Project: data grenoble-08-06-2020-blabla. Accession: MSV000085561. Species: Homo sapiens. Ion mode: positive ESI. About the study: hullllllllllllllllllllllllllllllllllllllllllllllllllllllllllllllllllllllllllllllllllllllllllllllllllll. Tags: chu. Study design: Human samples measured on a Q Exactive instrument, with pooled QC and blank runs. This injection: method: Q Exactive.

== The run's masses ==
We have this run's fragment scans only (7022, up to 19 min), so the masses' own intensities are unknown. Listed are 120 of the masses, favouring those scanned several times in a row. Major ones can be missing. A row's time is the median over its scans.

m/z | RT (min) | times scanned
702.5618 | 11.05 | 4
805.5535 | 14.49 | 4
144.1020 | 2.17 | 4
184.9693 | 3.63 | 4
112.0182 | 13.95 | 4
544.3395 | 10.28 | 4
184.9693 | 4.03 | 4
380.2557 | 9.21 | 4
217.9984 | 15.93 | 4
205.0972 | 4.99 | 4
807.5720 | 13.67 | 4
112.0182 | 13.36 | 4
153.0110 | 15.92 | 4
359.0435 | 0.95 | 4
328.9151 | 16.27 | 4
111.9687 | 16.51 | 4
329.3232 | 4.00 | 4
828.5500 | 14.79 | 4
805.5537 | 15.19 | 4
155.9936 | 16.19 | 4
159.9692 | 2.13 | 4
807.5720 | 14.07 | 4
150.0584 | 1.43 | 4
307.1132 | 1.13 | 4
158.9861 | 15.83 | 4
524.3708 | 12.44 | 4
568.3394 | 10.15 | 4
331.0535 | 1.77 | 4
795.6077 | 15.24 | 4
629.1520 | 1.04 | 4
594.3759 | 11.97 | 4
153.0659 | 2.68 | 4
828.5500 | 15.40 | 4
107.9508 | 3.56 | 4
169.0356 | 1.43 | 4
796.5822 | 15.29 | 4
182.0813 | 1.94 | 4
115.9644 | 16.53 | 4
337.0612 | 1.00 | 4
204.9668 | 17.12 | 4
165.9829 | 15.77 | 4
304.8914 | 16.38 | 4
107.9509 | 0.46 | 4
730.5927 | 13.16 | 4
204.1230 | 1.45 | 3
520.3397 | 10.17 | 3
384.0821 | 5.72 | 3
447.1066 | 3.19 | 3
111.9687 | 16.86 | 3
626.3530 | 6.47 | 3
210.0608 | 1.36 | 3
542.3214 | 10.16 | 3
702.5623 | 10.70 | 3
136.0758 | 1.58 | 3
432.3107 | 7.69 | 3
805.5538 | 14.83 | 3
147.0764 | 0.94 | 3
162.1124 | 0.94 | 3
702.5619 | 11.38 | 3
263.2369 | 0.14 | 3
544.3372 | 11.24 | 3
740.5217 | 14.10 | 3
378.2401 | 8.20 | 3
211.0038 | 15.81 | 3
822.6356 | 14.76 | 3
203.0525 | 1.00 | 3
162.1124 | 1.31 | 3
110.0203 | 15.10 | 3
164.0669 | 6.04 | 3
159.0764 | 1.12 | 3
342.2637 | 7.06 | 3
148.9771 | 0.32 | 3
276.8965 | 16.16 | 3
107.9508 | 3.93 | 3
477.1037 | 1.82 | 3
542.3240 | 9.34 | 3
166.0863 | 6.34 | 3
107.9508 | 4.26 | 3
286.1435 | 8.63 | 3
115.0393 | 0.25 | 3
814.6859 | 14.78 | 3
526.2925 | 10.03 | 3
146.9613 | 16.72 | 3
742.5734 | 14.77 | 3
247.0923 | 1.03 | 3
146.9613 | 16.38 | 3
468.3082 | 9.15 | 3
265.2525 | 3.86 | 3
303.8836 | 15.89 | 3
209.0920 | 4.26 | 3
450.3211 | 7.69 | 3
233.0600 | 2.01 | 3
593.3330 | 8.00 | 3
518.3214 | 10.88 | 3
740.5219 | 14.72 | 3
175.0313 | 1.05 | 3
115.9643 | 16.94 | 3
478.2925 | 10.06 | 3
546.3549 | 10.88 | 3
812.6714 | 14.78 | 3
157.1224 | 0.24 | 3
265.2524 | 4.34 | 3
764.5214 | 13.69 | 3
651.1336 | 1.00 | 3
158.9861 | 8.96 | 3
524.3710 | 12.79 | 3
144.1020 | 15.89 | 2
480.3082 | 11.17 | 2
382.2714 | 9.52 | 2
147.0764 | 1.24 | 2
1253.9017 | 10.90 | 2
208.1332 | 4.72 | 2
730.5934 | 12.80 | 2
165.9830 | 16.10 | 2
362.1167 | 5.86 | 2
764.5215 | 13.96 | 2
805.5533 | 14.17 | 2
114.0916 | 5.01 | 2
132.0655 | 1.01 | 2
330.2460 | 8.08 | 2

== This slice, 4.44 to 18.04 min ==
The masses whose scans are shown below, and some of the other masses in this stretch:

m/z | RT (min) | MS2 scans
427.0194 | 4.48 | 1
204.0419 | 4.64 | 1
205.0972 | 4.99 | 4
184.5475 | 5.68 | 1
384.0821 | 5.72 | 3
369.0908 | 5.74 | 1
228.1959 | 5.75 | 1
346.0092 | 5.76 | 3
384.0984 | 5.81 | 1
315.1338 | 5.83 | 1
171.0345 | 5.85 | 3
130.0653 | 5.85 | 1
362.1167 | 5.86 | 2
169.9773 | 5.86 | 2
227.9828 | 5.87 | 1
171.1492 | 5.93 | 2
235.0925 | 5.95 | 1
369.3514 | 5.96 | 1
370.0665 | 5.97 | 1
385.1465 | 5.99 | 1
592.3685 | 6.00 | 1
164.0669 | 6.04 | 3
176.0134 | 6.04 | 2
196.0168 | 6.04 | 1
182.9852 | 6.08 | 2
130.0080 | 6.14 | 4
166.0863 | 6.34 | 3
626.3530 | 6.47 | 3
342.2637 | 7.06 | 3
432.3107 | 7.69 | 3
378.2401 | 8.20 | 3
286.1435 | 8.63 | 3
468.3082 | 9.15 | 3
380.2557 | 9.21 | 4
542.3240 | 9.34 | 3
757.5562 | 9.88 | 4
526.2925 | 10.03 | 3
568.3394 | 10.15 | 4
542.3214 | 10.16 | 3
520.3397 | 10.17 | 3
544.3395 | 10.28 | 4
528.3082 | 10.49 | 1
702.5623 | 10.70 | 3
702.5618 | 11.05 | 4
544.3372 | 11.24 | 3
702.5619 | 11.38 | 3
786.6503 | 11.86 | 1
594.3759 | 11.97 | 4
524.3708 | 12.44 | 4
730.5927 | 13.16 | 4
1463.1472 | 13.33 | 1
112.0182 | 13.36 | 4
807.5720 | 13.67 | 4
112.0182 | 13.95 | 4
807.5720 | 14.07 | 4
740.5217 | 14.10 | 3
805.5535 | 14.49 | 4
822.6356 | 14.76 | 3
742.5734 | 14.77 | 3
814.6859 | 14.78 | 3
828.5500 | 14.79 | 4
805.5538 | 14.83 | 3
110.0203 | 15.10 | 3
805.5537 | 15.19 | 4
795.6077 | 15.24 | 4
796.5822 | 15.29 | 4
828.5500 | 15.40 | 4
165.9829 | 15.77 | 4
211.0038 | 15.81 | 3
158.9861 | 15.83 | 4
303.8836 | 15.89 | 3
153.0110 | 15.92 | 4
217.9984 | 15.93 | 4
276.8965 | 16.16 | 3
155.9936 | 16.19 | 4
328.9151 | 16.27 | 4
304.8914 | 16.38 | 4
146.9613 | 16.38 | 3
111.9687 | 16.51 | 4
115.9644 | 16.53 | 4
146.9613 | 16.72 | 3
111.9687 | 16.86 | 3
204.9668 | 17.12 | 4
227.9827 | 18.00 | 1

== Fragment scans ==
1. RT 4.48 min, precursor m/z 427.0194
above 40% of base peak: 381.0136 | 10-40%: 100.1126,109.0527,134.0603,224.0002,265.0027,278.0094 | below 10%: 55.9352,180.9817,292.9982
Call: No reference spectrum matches. No formula scored well. By mass alone: 100.1126 C6H14N+.

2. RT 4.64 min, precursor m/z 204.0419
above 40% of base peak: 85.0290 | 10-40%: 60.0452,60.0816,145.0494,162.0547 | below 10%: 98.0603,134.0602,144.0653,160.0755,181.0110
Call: Best ion formula, uncertain: C9H11KNO2+. This ion alone may not settle the call.
Annotated peaks: 60.0452 C2H6NO+ loss of C7H5KO | 85.0290 C4H5O2+ loss of C5H6KN | 98.0603 C5H8NO+ loss of C4H3KO | 134.0602 C8H8NO+ loss of CH3KO

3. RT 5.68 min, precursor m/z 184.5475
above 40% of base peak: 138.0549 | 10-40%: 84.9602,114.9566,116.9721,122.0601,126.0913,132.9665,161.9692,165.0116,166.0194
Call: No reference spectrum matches. No formula scored well.

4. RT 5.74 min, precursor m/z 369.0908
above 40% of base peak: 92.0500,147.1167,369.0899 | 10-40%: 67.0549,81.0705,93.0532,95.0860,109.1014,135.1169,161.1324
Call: [M+H]+ of C16H15F2N3O3S, probably Pantoprazole sulfide, COc1ccnc(CSc2nc3ccc(OC(F)F)cc3[nH]2)c1OC. What was isolated is the M+1 isotope of that ion.

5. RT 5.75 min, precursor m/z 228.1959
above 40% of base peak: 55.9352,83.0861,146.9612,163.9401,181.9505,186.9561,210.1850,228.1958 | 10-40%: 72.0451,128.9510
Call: Composition C13H26NO2+; not identified further. Much of the strong signal is not assigned to this ion.

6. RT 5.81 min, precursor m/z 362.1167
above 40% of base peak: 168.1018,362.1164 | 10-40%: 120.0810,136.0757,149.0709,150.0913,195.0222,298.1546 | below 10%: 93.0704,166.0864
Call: [M+H]+ of C17H19N3O4S: Omeprazole sulfone, COc1ccc2nc(S(=O)(=O)Cc3ncc(C)c(OC)c3C)[nH]c2c1. Class: Benzimidazoles.
Ranked candidates for C17H19N3O4S [M+H]+: Omeprazole sulfone, COc1ccc2nc(S(=O)(=O)Cc3ncc(C)c(OC)c3C)[nH]c2c1: 93% | not listed: 7%
Annotated peaks: 93.0704 C7H9+ | 120.0810 C8H10N+ | 136.0757 C8H10NO+ | 149.0709 C8H9N2O+ | 150.0913 C9H12NO+ | 166.0864 C9H12NO2+ loss of C8H8N2O2S | 168.1018 C9H14NO2+ loss of C8H6N2O2S | 195.0222 C8H7N2O2S+ loss of C9H13NO2 | 362.1164 C17H20N3O4S+ (precursor)

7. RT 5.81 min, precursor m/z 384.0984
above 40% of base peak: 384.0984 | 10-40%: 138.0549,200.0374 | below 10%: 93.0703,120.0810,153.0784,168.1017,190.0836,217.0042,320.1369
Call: Elutes with scan 6, and together they fit one molecule, C17H19N3O4S, as [M+H]+ there and [M+Na]+ here. [M+Na]+ of C17H19N3O4S; best candidate, uncertain: Omeprazole sulfone, COc1ccc2nc(S(=O)(=O)Cc3ncc(C)c(OC)c3C)[nH]c2c1.
Ranked candidates for C17H19N3O4S [M+Na]+: Omeprazole sulfone, COc1ccc2nc(S(=O)(=O)Cc3ncc(C)c(OC)c3C)[nH]c2c1: 68% | COc1ccc2c(c1)N=C(S(=O)Cc1ncc(C)c(OC)c1C)[NH+]2[O-]: 5% | 5-hydroxyomeprazole, COc1ccc2nc([S+]([O-])Cc3ncc(CO)c(OC)c3C)[nH]c2c1: 4% | not listed: 23%
Annotated peaks: 93.0703 C7H9+ | 120.0810 C8H10N+ | 138.0549 C7H8NO2+ | 153.0784 C8H11NO2+• | 168.1017 C9H14NO2+ | 217.0042 C8H6N2NaO2S+ loss of C9H13NO2 | 320.1369 C17H19N3NaO2+ loss of O2S | 384.0984 C17H19N3NaO4S+ (precursor)

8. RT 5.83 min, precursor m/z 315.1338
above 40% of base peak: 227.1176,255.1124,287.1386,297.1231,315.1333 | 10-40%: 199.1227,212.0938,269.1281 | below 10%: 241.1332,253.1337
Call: Tentatively C=CC1=C(C)C(=O)NC1=Cc1[nH]c(C=O)c(CCC(=O)O)c1C or a related isomer (C17H18N2O4, [M+H]+).

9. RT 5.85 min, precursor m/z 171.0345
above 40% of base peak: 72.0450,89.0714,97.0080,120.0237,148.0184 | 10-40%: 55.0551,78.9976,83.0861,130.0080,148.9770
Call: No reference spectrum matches. No formula scored well.

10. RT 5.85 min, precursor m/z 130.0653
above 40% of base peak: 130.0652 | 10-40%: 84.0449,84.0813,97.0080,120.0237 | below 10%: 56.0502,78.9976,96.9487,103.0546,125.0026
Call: Composition C9H8N+; not identified further.

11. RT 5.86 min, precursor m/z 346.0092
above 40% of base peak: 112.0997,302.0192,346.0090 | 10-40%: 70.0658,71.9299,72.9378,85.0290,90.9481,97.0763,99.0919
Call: Reads as iron adduct ion (FeC10H14N2O8+).

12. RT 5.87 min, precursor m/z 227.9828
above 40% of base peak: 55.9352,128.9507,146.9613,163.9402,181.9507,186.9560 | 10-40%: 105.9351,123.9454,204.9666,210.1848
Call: Reads as inorganic or metal-containing ion.

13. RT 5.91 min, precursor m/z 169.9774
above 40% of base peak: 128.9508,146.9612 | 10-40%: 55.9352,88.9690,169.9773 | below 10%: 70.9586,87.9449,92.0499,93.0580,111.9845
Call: Reads as inorganic or metal-containing ion.

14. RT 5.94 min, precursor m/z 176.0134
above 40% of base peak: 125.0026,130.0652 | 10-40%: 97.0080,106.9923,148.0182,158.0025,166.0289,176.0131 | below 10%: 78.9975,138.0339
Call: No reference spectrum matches. No formula scored well. Neutral losses: H2O to 158.0025, CO to 148.0182.

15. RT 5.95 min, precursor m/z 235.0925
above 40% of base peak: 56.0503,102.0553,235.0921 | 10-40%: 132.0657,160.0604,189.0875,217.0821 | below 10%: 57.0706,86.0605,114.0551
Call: [M+H]+ of C8H14N2O6, probably Ethylenediaminetriacetic acid, O=C(O)CNCCN(CC(=O)O)CC(=O)O.
Ranked candidates for C8H14N2O6 [M+H]+: Ethylenediaminetriacetic acid, O=C(O)CNCCN(CC(=O)O)CC(=O)O: 71% | not listed: 29%
Annotated peaks: 56.0503 C3H6N+ loss of C5H9NO6 | 57.0706 C4H9+ loss of C4H6N2O6 | 86.0605 C4H8NO+ loss of C4H7NO5 | 102.0553 C4H8NO2+ loss of C4H7NO4 | 114.0551 C5H8NO2+ loss of C3H7NO4 | 132.0657 C5H10NO3+ loss of C3H5NO3 | 160.0604 C6H10NO4+ loss of C2H5NO2 | 189.0875 C7H13N2O4+ loss of CH2O2 | 217.0821 C8H13N2O5+ loss of H2O | 235.0921 C8H15N2O6+ (precursor)

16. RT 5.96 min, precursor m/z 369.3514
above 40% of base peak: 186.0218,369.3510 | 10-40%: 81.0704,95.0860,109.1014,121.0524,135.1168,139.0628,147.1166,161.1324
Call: Best ion formula, uncertain: C27H45+.
Annotated peaks: 81.0704 C6H9+ | 95.0860 C7H11+ | 109.1014 C8H13+ | 135.1168 C10H15+ | 147.1166 C11H15+ | 161.1324 C12H17+ | 369.3510 C27H45+ (precursor)

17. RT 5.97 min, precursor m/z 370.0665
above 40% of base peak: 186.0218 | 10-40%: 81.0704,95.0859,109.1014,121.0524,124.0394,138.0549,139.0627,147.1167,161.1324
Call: [M+H]+ of C15H13F2N3O4S; best candidate, uncertain: COc1c(CS(=O)c2nc3ccc(OC(F)F)cc3[nH]2)[nH]ccc1=O.
Ranked candidates for C15H13F2N3O4S [M+H]+: COc1c(CS(=O)c2nc3ccc(OC(F)F)cc3[nH]2)[nH]ccc1=O: 56% | COc1ccnc(CS(=O)c2nc3ccc(OC(F)F)cc3[nH]2)c1O (in silico): 3% | not listed: 41%
Annotated peaks: 81.0704 C6H9+ | 95.0859 C7H11+ | 121.0524 C7H7NO+• | 124.0394 C6H6NO2+ | 138.0549 C7H8NO2+ | 139.0627 C7H9NO2+•

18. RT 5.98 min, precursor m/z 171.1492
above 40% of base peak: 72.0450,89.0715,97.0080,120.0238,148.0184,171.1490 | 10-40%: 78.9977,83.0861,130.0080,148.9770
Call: C9H19N2O+; most likely C9H18N2O as [M+H]+. No structure assigned. Much of the strong signal is not assigned to this ion.

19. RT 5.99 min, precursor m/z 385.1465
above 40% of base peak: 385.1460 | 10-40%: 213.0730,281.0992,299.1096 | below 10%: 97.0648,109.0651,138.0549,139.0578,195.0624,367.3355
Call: Composition C16H26NaO9+; not identified further.

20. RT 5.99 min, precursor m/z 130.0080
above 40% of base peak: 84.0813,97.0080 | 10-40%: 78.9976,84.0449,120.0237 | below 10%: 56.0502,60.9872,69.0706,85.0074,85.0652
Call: Reads as aluminium adduct ion (AlC3H5NO3+).

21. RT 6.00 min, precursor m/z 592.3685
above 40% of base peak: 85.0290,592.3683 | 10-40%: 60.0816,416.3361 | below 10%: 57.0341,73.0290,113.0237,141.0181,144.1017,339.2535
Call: C29H54NO11+; most likely C29H53NO11 as [M+H]+. No structure assigned.
Ranked candidates for C29H53NO11 [M+H]+: C[N+](C)(C)CC(CC(=O)[O-])OC(=O)CCCCCCCCCCCCCCCOC1OC(C(=O)O)C(O)C(O)C1O (in silico): 17% | not listed: 83%
Annotated peaks: 60.0816 C3H10N+ | 73.0290 C3H5O2+ | 85.0290 C4H5O2+ | 113.0237 C5H5O3+ | 141.0181 C6H5O4+ | 339.2535 C20H35O4+ | 592.3683 C29H54NO11+ (precursor)

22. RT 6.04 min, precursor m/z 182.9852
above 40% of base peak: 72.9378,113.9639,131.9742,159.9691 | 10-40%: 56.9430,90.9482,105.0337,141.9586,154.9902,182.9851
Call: Reads as inorganic or metal-containing ion. This scan alone may not settle the call.

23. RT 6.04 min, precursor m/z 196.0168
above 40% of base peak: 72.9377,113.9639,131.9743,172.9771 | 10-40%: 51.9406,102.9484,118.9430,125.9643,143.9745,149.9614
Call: Reads as inorganic or metal-containing ion.

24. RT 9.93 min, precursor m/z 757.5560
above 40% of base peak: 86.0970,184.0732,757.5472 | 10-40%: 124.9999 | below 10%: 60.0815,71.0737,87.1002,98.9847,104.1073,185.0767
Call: Lipid PC 34:3 (C42H78NO8P, [M+H]+); chains and positions are not fixed. What was isolated is the M+1 isotope of that ion.

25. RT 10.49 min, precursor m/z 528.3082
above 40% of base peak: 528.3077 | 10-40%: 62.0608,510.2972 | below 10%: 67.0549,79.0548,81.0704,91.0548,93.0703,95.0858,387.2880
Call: Composition C27H47NO7P+; not identified further. Class: Glycerophospholipids.
Annotated peaks: 62.0608 C2H8NO+ | 67.0549 C5H7+ | 79.0548 C6H7+ | 81.0704 C6H9+ | 91.0548 C7H7+ | 93.0703 C7H9+ | 95.0858 C7H11+ | 528.3077 C27H47NO7P+ (precursor)

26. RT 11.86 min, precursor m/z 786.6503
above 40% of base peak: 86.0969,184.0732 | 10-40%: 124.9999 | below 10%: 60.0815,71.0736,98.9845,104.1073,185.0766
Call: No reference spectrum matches. No formula scored well. By mass alone: 86.0969 C5H12N+, 60.0815 C3H10N+.

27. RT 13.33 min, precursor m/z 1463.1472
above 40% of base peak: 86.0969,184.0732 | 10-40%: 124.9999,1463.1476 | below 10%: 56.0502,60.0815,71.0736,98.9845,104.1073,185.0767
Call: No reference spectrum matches. No formula scored well. By mass alone: 86.0969 C5H12N+, 60.0815 C3H10N+.

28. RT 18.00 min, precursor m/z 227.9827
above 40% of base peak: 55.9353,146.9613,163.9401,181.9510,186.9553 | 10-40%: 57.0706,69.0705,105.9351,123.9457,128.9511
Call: Reads as inorganic or metal-containing ion.

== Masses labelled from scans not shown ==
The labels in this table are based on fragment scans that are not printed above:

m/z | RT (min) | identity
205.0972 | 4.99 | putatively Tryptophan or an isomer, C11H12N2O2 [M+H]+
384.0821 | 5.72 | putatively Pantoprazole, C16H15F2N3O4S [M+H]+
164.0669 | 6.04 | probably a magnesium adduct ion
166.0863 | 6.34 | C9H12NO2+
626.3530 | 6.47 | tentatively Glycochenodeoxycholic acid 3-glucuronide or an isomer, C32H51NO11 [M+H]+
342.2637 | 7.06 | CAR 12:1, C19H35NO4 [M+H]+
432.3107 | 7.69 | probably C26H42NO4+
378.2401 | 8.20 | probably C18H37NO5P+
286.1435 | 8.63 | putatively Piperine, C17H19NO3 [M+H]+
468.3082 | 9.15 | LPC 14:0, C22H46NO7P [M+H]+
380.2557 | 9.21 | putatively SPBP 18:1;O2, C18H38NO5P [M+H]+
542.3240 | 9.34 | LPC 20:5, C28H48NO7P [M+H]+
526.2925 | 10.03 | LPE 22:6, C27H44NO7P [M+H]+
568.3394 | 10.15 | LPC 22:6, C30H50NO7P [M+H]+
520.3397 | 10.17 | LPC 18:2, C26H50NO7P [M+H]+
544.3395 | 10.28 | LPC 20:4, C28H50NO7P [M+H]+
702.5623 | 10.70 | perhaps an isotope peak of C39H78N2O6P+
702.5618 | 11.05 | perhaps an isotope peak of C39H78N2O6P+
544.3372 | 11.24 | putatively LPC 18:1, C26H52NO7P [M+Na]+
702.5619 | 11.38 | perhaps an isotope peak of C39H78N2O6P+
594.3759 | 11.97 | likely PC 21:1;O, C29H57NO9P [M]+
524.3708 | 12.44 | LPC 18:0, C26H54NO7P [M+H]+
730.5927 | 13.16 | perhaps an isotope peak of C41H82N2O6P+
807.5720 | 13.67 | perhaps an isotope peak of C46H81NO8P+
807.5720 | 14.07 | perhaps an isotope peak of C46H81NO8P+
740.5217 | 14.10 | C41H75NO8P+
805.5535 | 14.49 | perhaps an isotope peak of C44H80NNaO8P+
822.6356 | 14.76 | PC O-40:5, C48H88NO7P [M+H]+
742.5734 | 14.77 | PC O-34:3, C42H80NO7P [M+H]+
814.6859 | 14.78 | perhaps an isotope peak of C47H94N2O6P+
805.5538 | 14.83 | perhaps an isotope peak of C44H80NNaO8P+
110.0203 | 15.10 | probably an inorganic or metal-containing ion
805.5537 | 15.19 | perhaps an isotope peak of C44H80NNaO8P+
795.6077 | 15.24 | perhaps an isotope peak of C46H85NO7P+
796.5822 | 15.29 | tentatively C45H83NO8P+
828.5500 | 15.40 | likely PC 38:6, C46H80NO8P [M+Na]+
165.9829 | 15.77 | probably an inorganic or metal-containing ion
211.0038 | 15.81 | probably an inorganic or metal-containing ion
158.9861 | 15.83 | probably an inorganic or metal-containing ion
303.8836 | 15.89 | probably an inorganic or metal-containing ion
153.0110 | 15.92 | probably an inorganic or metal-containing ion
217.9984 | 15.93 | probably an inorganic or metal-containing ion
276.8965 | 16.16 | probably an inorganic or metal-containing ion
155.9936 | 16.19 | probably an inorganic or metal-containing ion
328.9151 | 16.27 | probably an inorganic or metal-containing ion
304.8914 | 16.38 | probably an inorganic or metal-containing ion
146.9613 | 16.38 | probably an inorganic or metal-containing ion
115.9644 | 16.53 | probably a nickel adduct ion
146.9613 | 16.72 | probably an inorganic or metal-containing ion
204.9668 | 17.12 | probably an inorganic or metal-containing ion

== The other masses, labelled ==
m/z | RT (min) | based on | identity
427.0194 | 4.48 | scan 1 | not assigned
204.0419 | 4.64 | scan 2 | tentatively C9H11KNO2+
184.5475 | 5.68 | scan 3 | not assigned
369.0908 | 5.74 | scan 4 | perhaps an isotope peak of C16H16F2N3O3S+
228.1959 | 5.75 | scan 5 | probably C13H26NO2+ (the spectrum may be mixed)
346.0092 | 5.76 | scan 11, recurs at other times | probably an iron adduct ion (perhaps background, or a peak's tail)
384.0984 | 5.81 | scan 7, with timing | probably [M+Na]+ of the molecule that gives 362.1167 (Omeprazole sulfone)
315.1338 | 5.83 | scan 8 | tentatively C=CC1=C(C)C(=O)NC1=Cc1[nH]c(C=O)c(CCC(=O)O)c1C or an isomer, C17H18N2O4 [M+H]+
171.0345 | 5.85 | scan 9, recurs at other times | not assigned (perhaps background, or a peak's tail)
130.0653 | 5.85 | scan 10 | probably C9H8N+
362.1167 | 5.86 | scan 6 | Omeprazole sulfone, C17H19N3O4S [M+H]+
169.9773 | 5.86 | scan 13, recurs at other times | probably an inorganic or metal-containing ion (perhaps background, or a peak's tail)
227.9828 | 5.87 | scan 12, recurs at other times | probably an inorganic or metal-containing ion (perhaps background, or a peak's tail)
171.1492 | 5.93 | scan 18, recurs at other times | probably C9H18N2O [M+H]+ (the spectrum may be mixed) (perhaps background, or a peak's tail)
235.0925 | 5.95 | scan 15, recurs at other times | likely Ethylenediaminetriacetic acid, C8H14N2O6 [M+H]+ (perhaps background, or a peak's tail)
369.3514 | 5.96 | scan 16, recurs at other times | tentatively C27H45+ (perhaps background, or a peak's tail)
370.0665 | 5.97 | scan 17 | tentatively COc1c(CS(=O)c2nc3ccc(OC(F)F)cc3[nH]2)[nH]ccc1=O, C15H13F2N3O4S [M+H]+
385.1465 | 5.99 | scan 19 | probably C16H26NaO9+
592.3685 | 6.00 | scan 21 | probably C29H53NO11 [M+H]+
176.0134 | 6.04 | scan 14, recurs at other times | not assigned (perhaps background, or a peak's tail)
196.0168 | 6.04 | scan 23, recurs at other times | probably an inorganic or metal-containing ion (perhaps background, or a peak's tail)
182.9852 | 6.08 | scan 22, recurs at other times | probably an inorganic or metal-containing ion (perhaps background, or a peak's tail)
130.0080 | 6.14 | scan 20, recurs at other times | probably an aluminium adduct ion (perhaps background, or a peak's tail)
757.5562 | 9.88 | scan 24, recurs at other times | perhaps an isotope peak of C42H79NO8P+ (perhaps background, or a peak's tail)
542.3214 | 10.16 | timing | probably [M+Na]+ of the molecule that gives 520.3397 (LPC 18:2)
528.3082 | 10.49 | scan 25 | C27H47NO7P+
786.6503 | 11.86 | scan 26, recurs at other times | not assigned (perhaps background, or a peak's tail)
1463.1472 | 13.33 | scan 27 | not assigned
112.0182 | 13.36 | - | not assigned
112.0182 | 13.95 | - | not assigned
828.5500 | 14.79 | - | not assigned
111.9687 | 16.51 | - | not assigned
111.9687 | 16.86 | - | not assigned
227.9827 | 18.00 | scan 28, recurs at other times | probably an inorganic or metal-containing ion (perhaps background, or a peak's tail)

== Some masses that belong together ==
- At 5.86 min, 2 masses probably come from one molecule, Omeprazole sulfone (C17H19N3O4S): 362.1167 [M+H]+ and 384.0984 [M+Na]+.
- At 10.17 min, 2 masses probably come from one molecule, LPC 18:2 (C26H50NO7P): 520.3397 [M+H]+ and 542.3214 [M+Na]+.